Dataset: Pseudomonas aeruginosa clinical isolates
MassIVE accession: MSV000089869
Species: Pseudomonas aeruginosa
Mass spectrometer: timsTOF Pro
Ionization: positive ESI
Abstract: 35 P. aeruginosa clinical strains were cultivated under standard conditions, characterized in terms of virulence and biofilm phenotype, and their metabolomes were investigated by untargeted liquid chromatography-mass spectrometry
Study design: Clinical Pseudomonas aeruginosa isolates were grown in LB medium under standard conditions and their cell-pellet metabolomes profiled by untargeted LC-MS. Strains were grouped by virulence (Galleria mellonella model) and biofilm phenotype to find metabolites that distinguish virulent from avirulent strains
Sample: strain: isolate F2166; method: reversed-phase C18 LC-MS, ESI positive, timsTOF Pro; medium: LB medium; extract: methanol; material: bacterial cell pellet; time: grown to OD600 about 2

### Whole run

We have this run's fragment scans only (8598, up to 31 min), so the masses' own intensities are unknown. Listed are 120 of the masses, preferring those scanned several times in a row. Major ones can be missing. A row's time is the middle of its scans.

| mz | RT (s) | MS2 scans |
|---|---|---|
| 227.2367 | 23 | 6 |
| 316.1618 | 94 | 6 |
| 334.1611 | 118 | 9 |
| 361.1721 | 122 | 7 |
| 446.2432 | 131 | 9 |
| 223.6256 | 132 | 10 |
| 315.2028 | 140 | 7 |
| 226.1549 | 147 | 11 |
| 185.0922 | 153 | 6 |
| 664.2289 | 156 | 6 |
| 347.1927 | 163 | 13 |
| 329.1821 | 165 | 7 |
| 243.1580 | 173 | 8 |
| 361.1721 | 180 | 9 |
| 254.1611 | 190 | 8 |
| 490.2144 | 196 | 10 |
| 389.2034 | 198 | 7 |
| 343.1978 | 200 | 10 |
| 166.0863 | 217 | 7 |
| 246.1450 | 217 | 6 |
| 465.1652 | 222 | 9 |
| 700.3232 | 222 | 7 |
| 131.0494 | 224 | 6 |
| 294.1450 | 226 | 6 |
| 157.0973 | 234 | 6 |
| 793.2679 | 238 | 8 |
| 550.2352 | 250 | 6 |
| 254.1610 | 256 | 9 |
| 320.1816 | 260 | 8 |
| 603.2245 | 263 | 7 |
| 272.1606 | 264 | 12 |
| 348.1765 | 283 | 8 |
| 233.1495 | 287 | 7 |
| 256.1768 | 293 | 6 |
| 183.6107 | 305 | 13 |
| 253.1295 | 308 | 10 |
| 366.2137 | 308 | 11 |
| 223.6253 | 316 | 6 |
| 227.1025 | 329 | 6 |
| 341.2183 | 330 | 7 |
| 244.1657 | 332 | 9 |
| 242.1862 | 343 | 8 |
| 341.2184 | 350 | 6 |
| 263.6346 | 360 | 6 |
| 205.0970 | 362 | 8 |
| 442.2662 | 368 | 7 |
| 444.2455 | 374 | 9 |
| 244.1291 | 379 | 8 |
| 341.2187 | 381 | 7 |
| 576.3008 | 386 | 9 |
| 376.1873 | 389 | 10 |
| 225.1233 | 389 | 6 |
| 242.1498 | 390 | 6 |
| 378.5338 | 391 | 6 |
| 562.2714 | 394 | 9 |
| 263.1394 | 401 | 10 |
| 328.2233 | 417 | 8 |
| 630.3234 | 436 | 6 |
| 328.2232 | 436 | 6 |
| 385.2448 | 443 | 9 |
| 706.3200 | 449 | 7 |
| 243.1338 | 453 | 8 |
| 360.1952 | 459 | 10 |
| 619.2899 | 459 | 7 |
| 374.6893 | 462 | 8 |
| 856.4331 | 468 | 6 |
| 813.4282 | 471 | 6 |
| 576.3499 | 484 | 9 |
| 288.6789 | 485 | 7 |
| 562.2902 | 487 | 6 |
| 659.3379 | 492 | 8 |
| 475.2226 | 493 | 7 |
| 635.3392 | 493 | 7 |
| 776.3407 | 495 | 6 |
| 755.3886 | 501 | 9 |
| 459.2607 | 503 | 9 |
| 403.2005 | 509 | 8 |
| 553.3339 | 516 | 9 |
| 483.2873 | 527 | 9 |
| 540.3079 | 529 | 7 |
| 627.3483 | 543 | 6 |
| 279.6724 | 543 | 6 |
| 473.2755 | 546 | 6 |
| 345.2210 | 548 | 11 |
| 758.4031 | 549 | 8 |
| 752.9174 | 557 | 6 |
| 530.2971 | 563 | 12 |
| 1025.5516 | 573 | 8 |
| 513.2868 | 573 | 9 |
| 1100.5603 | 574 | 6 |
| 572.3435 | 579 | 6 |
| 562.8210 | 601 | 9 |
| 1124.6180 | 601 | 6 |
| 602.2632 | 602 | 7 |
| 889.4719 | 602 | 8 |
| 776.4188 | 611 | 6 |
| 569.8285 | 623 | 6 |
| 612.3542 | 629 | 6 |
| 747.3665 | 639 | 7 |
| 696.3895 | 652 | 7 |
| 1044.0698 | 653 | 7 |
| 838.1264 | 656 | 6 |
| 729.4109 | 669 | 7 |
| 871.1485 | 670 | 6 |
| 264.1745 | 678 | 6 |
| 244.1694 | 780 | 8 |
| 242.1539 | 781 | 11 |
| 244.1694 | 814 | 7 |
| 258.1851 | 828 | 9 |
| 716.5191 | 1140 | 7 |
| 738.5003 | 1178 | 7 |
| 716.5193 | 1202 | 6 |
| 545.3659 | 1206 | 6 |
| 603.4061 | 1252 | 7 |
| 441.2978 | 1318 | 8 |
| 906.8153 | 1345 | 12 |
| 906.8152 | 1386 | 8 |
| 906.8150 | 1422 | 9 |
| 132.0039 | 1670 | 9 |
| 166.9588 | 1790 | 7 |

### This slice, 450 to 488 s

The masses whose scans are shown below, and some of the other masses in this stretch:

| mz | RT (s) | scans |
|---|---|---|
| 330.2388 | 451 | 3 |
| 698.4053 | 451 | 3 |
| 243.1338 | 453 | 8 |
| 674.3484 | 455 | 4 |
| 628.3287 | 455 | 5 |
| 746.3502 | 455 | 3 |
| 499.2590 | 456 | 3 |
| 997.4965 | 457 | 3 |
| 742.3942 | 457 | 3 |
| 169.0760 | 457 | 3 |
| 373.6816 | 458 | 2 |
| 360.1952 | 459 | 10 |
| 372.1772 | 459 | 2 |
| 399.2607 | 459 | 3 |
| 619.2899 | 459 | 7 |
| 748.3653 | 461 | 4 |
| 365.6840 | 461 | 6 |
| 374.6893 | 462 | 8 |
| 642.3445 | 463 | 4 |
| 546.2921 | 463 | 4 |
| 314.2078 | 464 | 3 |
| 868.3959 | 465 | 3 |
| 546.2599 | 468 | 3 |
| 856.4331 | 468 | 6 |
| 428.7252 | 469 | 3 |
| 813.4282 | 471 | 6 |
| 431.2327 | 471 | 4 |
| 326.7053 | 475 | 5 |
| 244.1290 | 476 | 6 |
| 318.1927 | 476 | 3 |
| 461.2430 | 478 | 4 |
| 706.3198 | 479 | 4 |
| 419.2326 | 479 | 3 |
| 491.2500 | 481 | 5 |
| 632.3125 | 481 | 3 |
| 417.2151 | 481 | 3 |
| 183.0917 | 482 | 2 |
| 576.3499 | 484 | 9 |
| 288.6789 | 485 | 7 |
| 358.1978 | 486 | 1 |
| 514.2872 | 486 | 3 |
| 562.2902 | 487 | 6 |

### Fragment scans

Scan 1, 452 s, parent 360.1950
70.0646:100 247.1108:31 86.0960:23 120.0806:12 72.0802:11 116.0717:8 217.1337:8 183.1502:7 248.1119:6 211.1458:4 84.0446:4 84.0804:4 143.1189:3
C16H30N3O4S+; most likely C16H29N3O4S as [M+H]+. No structure assigned.
Fragment ions: 70.0646 C4H8N+ | 72.0802 C4H10N+ | 84.0446 C4H6NO+ | 86.0960 C5H12N+ | 116.0717 C5H10NO2+ | 120.0806 C8H10N+ | 183.1502 C10H19N2O+ | 217.1337 C13H17N2O+ | 247.1108 C10H19N2O3S+

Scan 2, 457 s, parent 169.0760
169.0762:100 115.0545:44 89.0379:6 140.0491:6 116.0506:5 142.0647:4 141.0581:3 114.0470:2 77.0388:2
[M+H]+ of C11H8N2; best candidate, uncertain: Norharman, c1ccc2c(c1)[nH]c1cnccc12. Likely class: Indoles and derivatives.
Chance of each structure for C11H8N2 [M+H]+: Norharman, c1ccc2c(c1)[nH]c1cnccc12: 0.57 | 5-Carboline, c1ccc2c(c1)[nH]c1ccncc12: 0.05 | something else: 0.38
Fragment ions: 89.0379 C7H5+ (C4H4N2 lost) | 115.0545 C9H7+ (C2H2N2 lost) | 140.0491 C10H6N+ (CH3N lost) | 142.0647 C10H8N+ (HCN lost) | 169.0762 C11H9N2+ (precursor)

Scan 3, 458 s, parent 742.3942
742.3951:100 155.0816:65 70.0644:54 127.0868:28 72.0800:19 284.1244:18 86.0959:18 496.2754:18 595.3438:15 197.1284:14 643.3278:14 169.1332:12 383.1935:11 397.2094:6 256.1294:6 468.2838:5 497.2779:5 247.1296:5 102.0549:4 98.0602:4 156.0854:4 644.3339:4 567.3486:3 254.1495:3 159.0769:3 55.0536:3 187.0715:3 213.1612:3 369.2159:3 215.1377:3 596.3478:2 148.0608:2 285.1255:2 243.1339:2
Tentative composition C33H56N7O12+. A better scan would help confirm this.
Chance of each structure for C33H55N7O12 [M+H]+: CCC(C)C(NC(=O)C(CCC(=O)O)NC(=O)CNC(=O)C1CCCN1C(=O)C(N)C(C)C)C(=O)NC(C(=O)NC(CCC(=O)O)C(=O)O)C(C)C: 0.27 | something else: 0.73
Fragment ions: 55.0536 C4H7+ | 70.0644 C4H8N+ | 72.0800 C4H10N+ | 86.0959 C5H12N+ | 98.0602 C5H8NO+ | 102.0549 C4H8NO2+ | 127.0868 C6H11N2O+ | 155.0816 C7H11N2O2+ | 159.0769 C6H11N2O3+ | 169.1332 C9H17N2O+ | 187.0715 C7H11N2O4+ | 197.1284 C10H17N2O2+ | 254.1495 C12H20N3O3+ | 256.1294 C11H18N3O4+ | 383.1935 C17H27N4O6+ | 397.2094 C18H29N4O6+ | 643.3278 C28H47N6O11+ (C5H9NO lost) | 742.3951 C33H56N7O12+ (precursor)

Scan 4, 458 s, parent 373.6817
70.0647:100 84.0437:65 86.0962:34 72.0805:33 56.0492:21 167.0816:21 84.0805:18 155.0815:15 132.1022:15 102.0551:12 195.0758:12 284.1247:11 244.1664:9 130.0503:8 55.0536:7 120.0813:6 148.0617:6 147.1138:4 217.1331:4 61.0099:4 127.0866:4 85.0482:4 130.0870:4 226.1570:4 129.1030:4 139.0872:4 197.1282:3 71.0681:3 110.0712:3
By mass alone: 167.0816 C8H11N2O2+, 155.0815 C7H11N2O2+, 132.1022 C6H14NO2+, 130.0503 C5H8NO3+, 120.0813 C8H10N+, 102.0551 C4H8NO2+, 86.0962 C5H12N+, 84.0805 C5H10N+, 84.0437 C4H6NO+, 72.0805 C4H10N+, 70.0647 C4H8N+, 56.0492 C3H6N+, 55.0536 C4H7+. Often a marker: 86.0962 (leucine or isoleucine immonium), 84.0805 (lysine or pipecolate immonium), 84.0437 (glutamate or glutamine fragment); isomers are possible. No formula scored well. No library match.

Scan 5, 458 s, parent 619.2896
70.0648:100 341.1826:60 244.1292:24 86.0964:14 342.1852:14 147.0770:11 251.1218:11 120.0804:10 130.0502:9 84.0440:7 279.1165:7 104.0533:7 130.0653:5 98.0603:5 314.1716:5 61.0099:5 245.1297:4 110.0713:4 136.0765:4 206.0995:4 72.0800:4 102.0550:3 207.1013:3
C29H43N6O7S+; most likely C29H42N6O7S as [M+H]+. No structure assigned. Likely class: Polypeptides.
Chance of each structure for C29H42N6O7S [M+H]+: CSCCC(N)C(=O)NC(Cc1ccccc1)C(=O)N1CCCC1C(=O)N1CCCC1C(=O)NC(CCC(N)=O)C(=O)O (in silico): 0.23 | something else: 0.77
Fragment ions: 61.0099 C2H5S+ | 70.0648 C4H8N+ | 84.0440 C4H6NO+ | 86.0964 C5H12N+ | 98.0603 C5H8NO+ | 104.0533 C4H10NS+ | 110.0713 C5H8N3+ | 120.0804 C8H10N+ | 130.0502 C5H8NO3+ | 130.0653 C9H8N+ | 147.0770 C5H11N2O3+ | 244.1292 C10H18N3O4+ | 251.1218 C13H19N2OS+ | 314.1716 C14H24N3O5+ | 341.1826 C15H25N4O5+

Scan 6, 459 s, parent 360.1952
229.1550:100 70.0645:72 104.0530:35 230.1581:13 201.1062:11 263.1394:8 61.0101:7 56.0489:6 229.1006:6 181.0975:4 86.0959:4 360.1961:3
C16H30N3O4S+; most likely C16H29N3O4S as [M+H]+. No structure assigned. Likely class: Carboxylic acids and derivatives.
Chance of each structure for C16H29N3O4S [M+H]+: Met-Pro-Leu, CSCCC(N)C(=O)N1CCCC1C(=O)NC(CC(C)C)C(=O)O: 0.20 | Met-Pro-Ile, CCC(C)C(NC(=O)C1CCCN1C(=O)C(N)CCSC)C(=O)O: 0.17 | something else: 0.63
Fragment ions: 56.0489 C3H6N+ | 61.0101 C2H5S+ | 70.0645 C4H8N+ | 104.0530 C4H10NS+ | 201.1062 C9H17N2OS+ | 229.1006 C10H17N2O2S+ | 229.1550 C11H21N2O3+ | 263.1394 C14H19N2O3+ | 360.1961 C16H30N3O4S+ (precursor)

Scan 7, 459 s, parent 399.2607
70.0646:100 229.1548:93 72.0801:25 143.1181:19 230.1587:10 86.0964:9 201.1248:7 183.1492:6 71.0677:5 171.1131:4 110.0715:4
[M+H]+ of C19H34N4O5; a weak lead is CCC(C)C(NC(=O)C1CCCN1C(=O)C(NC(=O)C(C)N)C(C)C)C(=O)O or something close to it.
Chance of each structure for C19H34N4O5 [M+H]+: CCC(C)C(NC(=O)C1CCCN1C(=O)C(NC(=O)C(C)N)C(C)C)C(=O)O: 0.36 | CC(C)CC(NC(=O)C1CCCN1C(=O)C(NC(=O)C(C)N)C(C)C)C(=O)O (in silico): 0.03 | something else: 0.61
Fragment ions: 70.0646 C4H8N+ | 72.0801 C4H10N+ | 86.0964 C5H12N+ | 143.1181 C7H15N2O+ | 171.1131 C8H15N2O2+ | 183.1492 C10H19N2O+ | 229.1548 C11H21N2O3+

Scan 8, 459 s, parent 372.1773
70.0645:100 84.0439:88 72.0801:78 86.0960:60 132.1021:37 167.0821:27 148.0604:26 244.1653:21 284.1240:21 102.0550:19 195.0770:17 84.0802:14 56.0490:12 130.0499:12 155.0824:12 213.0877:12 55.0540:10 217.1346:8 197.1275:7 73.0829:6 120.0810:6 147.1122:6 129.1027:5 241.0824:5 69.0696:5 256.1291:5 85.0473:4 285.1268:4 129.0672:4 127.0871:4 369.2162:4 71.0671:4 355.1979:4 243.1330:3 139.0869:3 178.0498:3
Tentative composition C16H26N3O7+.
Fragment ions: 55.0540 C4H7+ | 56.0490 C3H6N+ | 69.0696 C5H9+ | 70.0645 C4H8N+ | 72.0801 C4H10N+ | 84.0439 C4H6NO+ | 84.0802 C5H10N+ | 86.0960 C5H12N+ | 102.0550 C4H8NO2+ | 120.0810 C8H10N+ | 127.0871 C6H11N2O+ | 129.1027 C6H13N2O+ | 130.0499 C5H8NO3+ | 132.1021 C6H14NO2+ | 147.1122 C6H15N2O2+ | 148.0604 C5H10NO4+ | 155.0824 C7H11N2O2+ | 167.0821 C8H11N2O2+ | 195.0770 C9H11N2O3+ | 213.0877 C9H13N2O4+ | 217.1346 C13H17N2O+ | 241.0824 C10H13N2O5+ | 244.1653 C11H22N3O3+ | 256.1291 C11H18N3O4+ | 284.1240 C12H18N3O5+ (C4H8O2 lost)

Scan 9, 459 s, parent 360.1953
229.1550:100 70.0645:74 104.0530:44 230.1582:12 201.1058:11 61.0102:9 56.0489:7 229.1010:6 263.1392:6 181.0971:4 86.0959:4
C16H30N3O4S+; most likely C16H29N3O4S as [M+H]+. No structure assigned. Likely class: Carboxylic acids and derivatives.
Chance of each structure for C16H29N3O4S [M+H]+: Met-Pro-Leu, CSCCC(N)C(=O)N1CCCC1C(=O)NC(CC(C)C)C(=O)O: 0.20 | Met-Pro-Ile, CCC(C)C(NC(=O)C1CCCN1C(=O)C(N)CCSC)C(=O)O: 0.17 | something else: 0.63
Fragment ions: 56.0489 C3H6N+ | 61.0102 C2H5S+ | 70.0645 C4H8N+ | 86.0959 C5H12N+ | 104.0530 C4H10NS+ | 181.0971 C9H13N2O2+ | 201.1058 C9H17N2OS+ | 229.1010 C10H17N2O2S+ | 229.1550 C11H21N2O3+ | 263.1392 C14H19N2O3+

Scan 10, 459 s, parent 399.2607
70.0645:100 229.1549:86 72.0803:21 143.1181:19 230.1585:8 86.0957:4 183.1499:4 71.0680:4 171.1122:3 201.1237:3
[M+H]+ of C19H34N4O5; a weak lead is CCC(C)C(NC(=O)C1CCCN1C(=O)C(NC(=O)C(C)N)C(C)C)C(=O)O or something close to it.
Chance of each structure for C19H34N4O5 [M+H]+: CCC(C)C(NC(=O)C1CCCN1C(=O)C(NC(=O)C(C)N)C(C)C)C(=O)O: 0.36 | CC(C)CC(NC(=O)C1CCCN1C(=O)C(NC(=O)C(C)N)C(C)C)C(=O)O (in silico): 0.03 | something else: 0.61
Fragment ions: 70.0645 C4H8N+ | 72.0803 C4H10N+ | 86.0957 C5H12N+ | 143.1181 C7H15N2O+ | 229.1549 C11H21N2O3+

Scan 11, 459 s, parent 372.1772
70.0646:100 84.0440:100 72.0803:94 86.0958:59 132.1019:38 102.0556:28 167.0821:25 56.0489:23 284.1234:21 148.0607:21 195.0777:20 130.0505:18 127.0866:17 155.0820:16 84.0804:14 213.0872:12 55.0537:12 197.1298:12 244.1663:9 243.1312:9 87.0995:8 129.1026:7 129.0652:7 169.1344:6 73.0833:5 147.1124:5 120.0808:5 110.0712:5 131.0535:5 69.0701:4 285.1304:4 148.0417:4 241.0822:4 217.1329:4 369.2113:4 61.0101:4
Tentative composition C16H26N3O7+.
Fragment ions: 55.0537 C4H7+ | 56.0489 C3H6N+ | 69.0701 C5H9+ | 70.0646 C4H8N+ | 72.0803 C4H10N+ | 84.0440 C4H6NO+ | 84.0804 C5H10N+ | 86.0958 C5H12N+ | 102.0556 C4H8NO2+ | 110.0712 C5H8N3+ | 120.0808 C8H10N+ | 127.0866 C6H11N2O+ | 129.0652 C5H9N2O2+ | 129.1026 C6H13N2O+ | 130.0505 C5H8NO3+ | 132.1019 C6H14NO2+ | 147.1124 C6H15N2O2+ | 148.0607 C5H10NO4+ | 155.0820 C7H11N2O2+ | 167.0821 C8H11N2O2+ | 169.1344 C9H17N2O+ | 213.0872 C9H13N2O4+ | 244.1663 C11H22N3O3+ | 284.1234 C12H18N3O5+ (C4H8O2 lost)

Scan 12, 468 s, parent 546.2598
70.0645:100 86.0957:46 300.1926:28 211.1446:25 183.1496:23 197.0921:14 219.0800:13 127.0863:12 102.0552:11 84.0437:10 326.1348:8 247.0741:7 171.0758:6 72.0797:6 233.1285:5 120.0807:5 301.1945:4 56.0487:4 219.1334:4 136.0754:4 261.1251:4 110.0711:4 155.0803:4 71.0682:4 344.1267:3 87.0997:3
C23H40N5O8S+; most likely C23H39N5O8S as [M+H]+. No structure assigned. Likely class: Polypeptides.
Fragment ions: 56.0487 C3H6N+ | 70.0645 C4H8N+ | 84.0437 C4H6NO+ | 86.0957 C5H12N+ | 102.0552 C4H8NO2+ | 120.0807 C8H10N+ | 127.0863 C6H11N2O+ | 171.0758 C7H11N2O3+ | 183.1496 C10H19N2O+ | 197.0921 C9H13N2O3+ | 211.1446 C11H19N2O2+ | 219.1334 C9H19N2O4+ | 233.1285 C13H17N2O2+ | 300.1926 C14H26N3O4+ | 326.1348 C14H20N3O6+

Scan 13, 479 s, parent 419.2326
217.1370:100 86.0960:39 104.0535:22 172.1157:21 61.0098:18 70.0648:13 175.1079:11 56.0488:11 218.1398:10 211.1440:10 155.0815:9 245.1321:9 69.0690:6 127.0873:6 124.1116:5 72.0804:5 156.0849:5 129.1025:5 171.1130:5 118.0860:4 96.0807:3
C18H35N4O5S+; most likely C18H34N4O5S as [M+H]+. No structure assigned. Likely class: Polypeptides.
Chance of each structure for C18H34N4O5S [M+H]+: CSCCC(N)C(=O)NC(CC(C)C)C(=O)NCC(=O)NC(C(=O)O)C(C)C (in silico): 0.07 | CCC(C)C(NC(=O)C(N)CCSC)C(=O)NCC(=O)NC(C(=O)O)C(C)C (in silico): 0.05 | something else: 0.88
Fragment ions: 56.0488 C3H6N+ | 61.0098 C2H5S+ | 69.0690 C5H9+ | 70.0648 C4H8N+ | 72.0804 C4H10N+ | 86.0960 C5H12N+ | 104.0535 C4H10NS+ | 118.0860 C5H12NO2+ | 124.1116 C8H14N+ | 127.0873 C6H11N2O+ | 129.1025 C6H13N2O+ | 155.0815 C7H11N2O2+ | 156.0849 C8H14NS+ | 171.1130 C8H15N2O2+ | 172.1157 C9H18NS+ | 175.1079 C7H15N2O3+ | 211.1440 C11H19N2O2+ | 217.1370 C10H21N2OS+ | 245.1321 C11H21N2O2S+

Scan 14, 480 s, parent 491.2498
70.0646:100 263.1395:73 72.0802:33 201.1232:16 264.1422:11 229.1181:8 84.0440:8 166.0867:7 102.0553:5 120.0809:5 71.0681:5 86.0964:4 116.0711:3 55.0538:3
Ion formula C24H35N4O7+; adduct and structure open. Likely class: Carboxylic acids and derivatives.
Fragment ions: 70.0646 C4H8N+ | 72.0802 C4H10N+ | 84.0440 C4H6NO+ | 102.0553 C4H8NO2+ | 120.0809 C8H10N+ | 166.0867 C9H12NO2+ | 201.1232 C9H17N2O3+ | 229.1181 C10H17N2O4+ | 263.1395 C14H19N2O3+

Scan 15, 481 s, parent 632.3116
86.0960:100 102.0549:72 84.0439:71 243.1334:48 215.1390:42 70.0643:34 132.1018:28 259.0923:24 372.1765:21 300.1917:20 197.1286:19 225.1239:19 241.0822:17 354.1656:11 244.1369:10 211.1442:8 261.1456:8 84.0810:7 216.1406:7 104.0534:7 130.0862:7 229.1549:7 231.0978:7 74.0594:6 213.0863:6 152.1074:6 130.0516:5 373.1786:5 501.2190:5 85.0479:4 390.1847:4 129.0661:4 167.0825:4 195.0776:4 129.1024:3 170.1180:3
C27H46N5O12+; most likely C27H45N5O12 as [M+H]+. No structure assigned.
Fragment ions: 70.0643 C4H8N+ | 74.0594 C3H8NO+ | 84.0439 C4H6NO+ | 84.0810 C5H10N+ | 86.0960 C5H12N+ | 102.0549 C4H8NO2+ | 129.0661 C5H9N2O2+ | 130.0862 C6H12NO2+ | 132.1018 C6H14NO2+ | 152.1074 C9H14NO+ | 197.1286 C10H17N2O2+ | 211.1442 C11H19N2O2+ | 213.0863 C9H13N2O4+ | 215.1390 C10H19N2O3+ | 225.1239 C11H17N2O3+ | 229.1549 C11H21N2O3+ | 231.0978 C9H15N2O5+ | 241.0822 C10H13N2O5+ | 243.1334 C11H19N2O4+ | 259.0923 C10H15N2O6+ | 261.1456 C11H21N2O5+ | 300.1917 C14H26N3O4+ | 354.1656 C16H24N3O6+ | 372.1765 C16H26N3O7+ | 501.2190 C21H33N4O10+

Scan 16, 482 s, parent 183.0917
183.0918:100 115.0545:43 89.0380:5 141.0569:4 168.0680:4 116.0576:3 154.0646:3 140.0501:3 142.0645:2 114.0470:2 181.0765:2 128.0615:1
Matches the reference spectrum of Harman. Formula C12H10N2, ion [M+H]+, structure Cc1nccc2c1[nH]c1ccccc12. No standard was run, so an isomer is possible.
Fragment ions: 89.0380 C7H5+ (C5H6N2 lost) | 115.0545 C9H7+ (C3H4N2 lost) | 140.0501 C10H6N+ (C2H5N lost) | 141.0569 C10H7N+• | 142.0645 C10H8N+ (C2H3N lost) | 154.0646 C11H8N+ (CH3N lost) | 168.0680 C11H8N2+• | 183.0918 C12H11N2+ (precursor)

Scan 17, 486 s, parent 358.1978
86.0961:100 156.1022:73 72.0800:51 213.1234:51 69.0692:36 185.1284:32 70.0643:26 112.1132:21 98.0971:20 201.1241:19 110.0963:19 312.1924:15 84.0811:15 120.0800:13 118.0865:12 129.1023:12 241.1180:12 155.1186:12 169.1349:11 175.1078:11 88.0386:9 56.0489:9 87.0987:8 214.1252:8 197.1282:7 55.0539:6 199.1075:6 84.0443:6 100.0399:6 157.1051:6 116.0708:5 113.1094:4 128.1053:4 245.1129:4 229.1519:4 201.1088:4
C16H28N3O6+; most likely C16H27N3O6 as [M+H]+. No structure assigned.
Fragment ions: 55.0539 C4H7+ | 56.0489 C3H6N+ | 69.0692 C5H9+ | 70.0643 C4H8N+ | 72.0800 C4H10N+ | 84.0443 C4H6NO+ | 84.0811 C5H10N+ | 86.0961 C5H12N+ | 88.0386 C3H6NO2+ | 98.0971 C6H12N+ | 100.0399 C4H6NO2+ | 110.0963 C7H12N+ | 116.0708 C5H10NO2+ | 118.0865 C5H12NO2+ | 120.0800 C8H10N+ | 129.1023 C6H13N2O+ | 155.1186 C8H15N2O+ | 156.1022 C8H14NO2+ | 175.1078 C7H15N2O3+ | 185.1284 C9H17N2O2+ | 197.1282 C10H17N2O2+ | 199.1075 C9H15N2O3+ | 201.1241 C9H17N2O3+ | 213.1234 C10H17N2O3+ | 241.1180 C11H17N2O4+ | 312.1924 C15H26N3O4+ (CH2O2 lost)

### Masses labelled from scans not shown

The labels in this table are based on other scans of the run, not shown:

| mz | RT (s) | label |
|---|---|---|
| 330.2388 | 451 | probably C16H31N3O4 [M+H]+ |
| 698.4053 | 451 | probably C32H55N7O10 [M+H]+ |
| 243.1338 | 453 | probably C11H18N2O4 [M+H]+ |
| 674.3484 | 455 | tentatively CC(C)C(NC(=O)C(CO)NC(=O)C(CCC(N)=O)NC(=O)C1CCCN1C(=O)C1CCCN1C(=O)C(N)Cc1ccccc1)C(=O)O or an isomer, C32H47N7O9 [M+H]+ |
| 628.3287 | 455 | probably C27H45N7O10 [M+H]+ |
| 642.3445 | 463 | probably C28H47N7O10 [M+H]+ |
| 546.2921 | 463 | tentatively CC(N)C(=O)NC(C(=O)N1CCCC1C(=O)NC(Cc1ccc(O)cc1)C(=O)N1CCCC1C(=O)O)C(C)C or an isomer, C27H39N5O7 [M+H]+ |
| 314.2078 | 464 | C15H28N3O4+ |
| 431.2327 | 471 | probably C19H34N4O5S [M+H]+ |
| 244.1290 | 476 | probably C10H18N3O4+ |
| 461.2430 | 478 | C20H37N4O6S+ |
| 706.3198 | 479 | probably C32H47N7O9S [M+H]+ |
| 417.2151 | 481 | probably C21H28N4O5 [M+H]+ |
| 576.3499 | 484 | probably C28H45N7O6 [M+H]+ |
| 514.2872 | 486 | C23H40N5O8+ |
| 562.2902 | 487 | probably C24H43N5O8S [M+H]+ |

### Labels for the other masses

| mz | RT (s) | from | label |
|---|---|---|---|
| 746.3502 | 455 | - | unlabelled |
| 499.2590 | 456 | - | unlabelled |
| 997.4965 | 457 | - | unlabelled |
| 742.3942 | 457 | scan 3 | tentatively C33H56N7O12+ |
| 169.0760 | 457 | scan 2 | tentatively Norharman, C11H8N2 [M+H]+ |
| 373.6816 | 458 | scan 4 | unlabelled |
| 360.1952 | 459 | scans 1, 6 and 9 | probably C16H29N3O4S [M+H]+ |
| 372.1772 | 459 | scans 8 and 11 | tentatively C16H26N3O7+ |
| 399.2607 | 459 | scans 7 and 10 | tentatively CCC(C)C(NC(=O)C1CCCN1C(=O)C(NC(=O)C(C)N)C(C)C)C(=O)O or an isomer, C19H34N4O5 [M+H]+ |
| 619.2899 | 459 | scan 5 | probably C29H42N6O7S [M+H]+ |
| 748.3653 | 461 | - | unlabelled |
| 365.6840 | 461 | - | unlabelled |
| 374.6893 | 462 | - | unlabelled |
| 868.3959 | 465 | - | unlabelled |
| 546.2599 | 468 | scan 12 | probably C23H39N5O8S [M+H]+ |
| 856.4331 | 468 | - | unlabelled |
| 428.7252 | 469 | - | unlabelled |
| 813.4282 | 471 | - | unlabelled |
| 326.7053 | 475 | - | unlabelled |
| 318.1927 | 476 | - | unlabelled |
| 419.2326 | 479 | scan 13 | probably C18H34N4O5S [M+H]+ |
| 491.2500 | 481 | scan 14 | C24H35N4O7+ |
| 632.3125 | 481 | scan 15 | probably C27H45N5O12 [M+H]+ |
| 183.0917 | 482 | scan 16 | putatively Harman, C12H10N2 [M+H]+ |
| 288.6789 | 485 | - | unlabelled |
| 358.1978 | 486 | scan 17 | probably C16H27N3O6 [M+H]+ |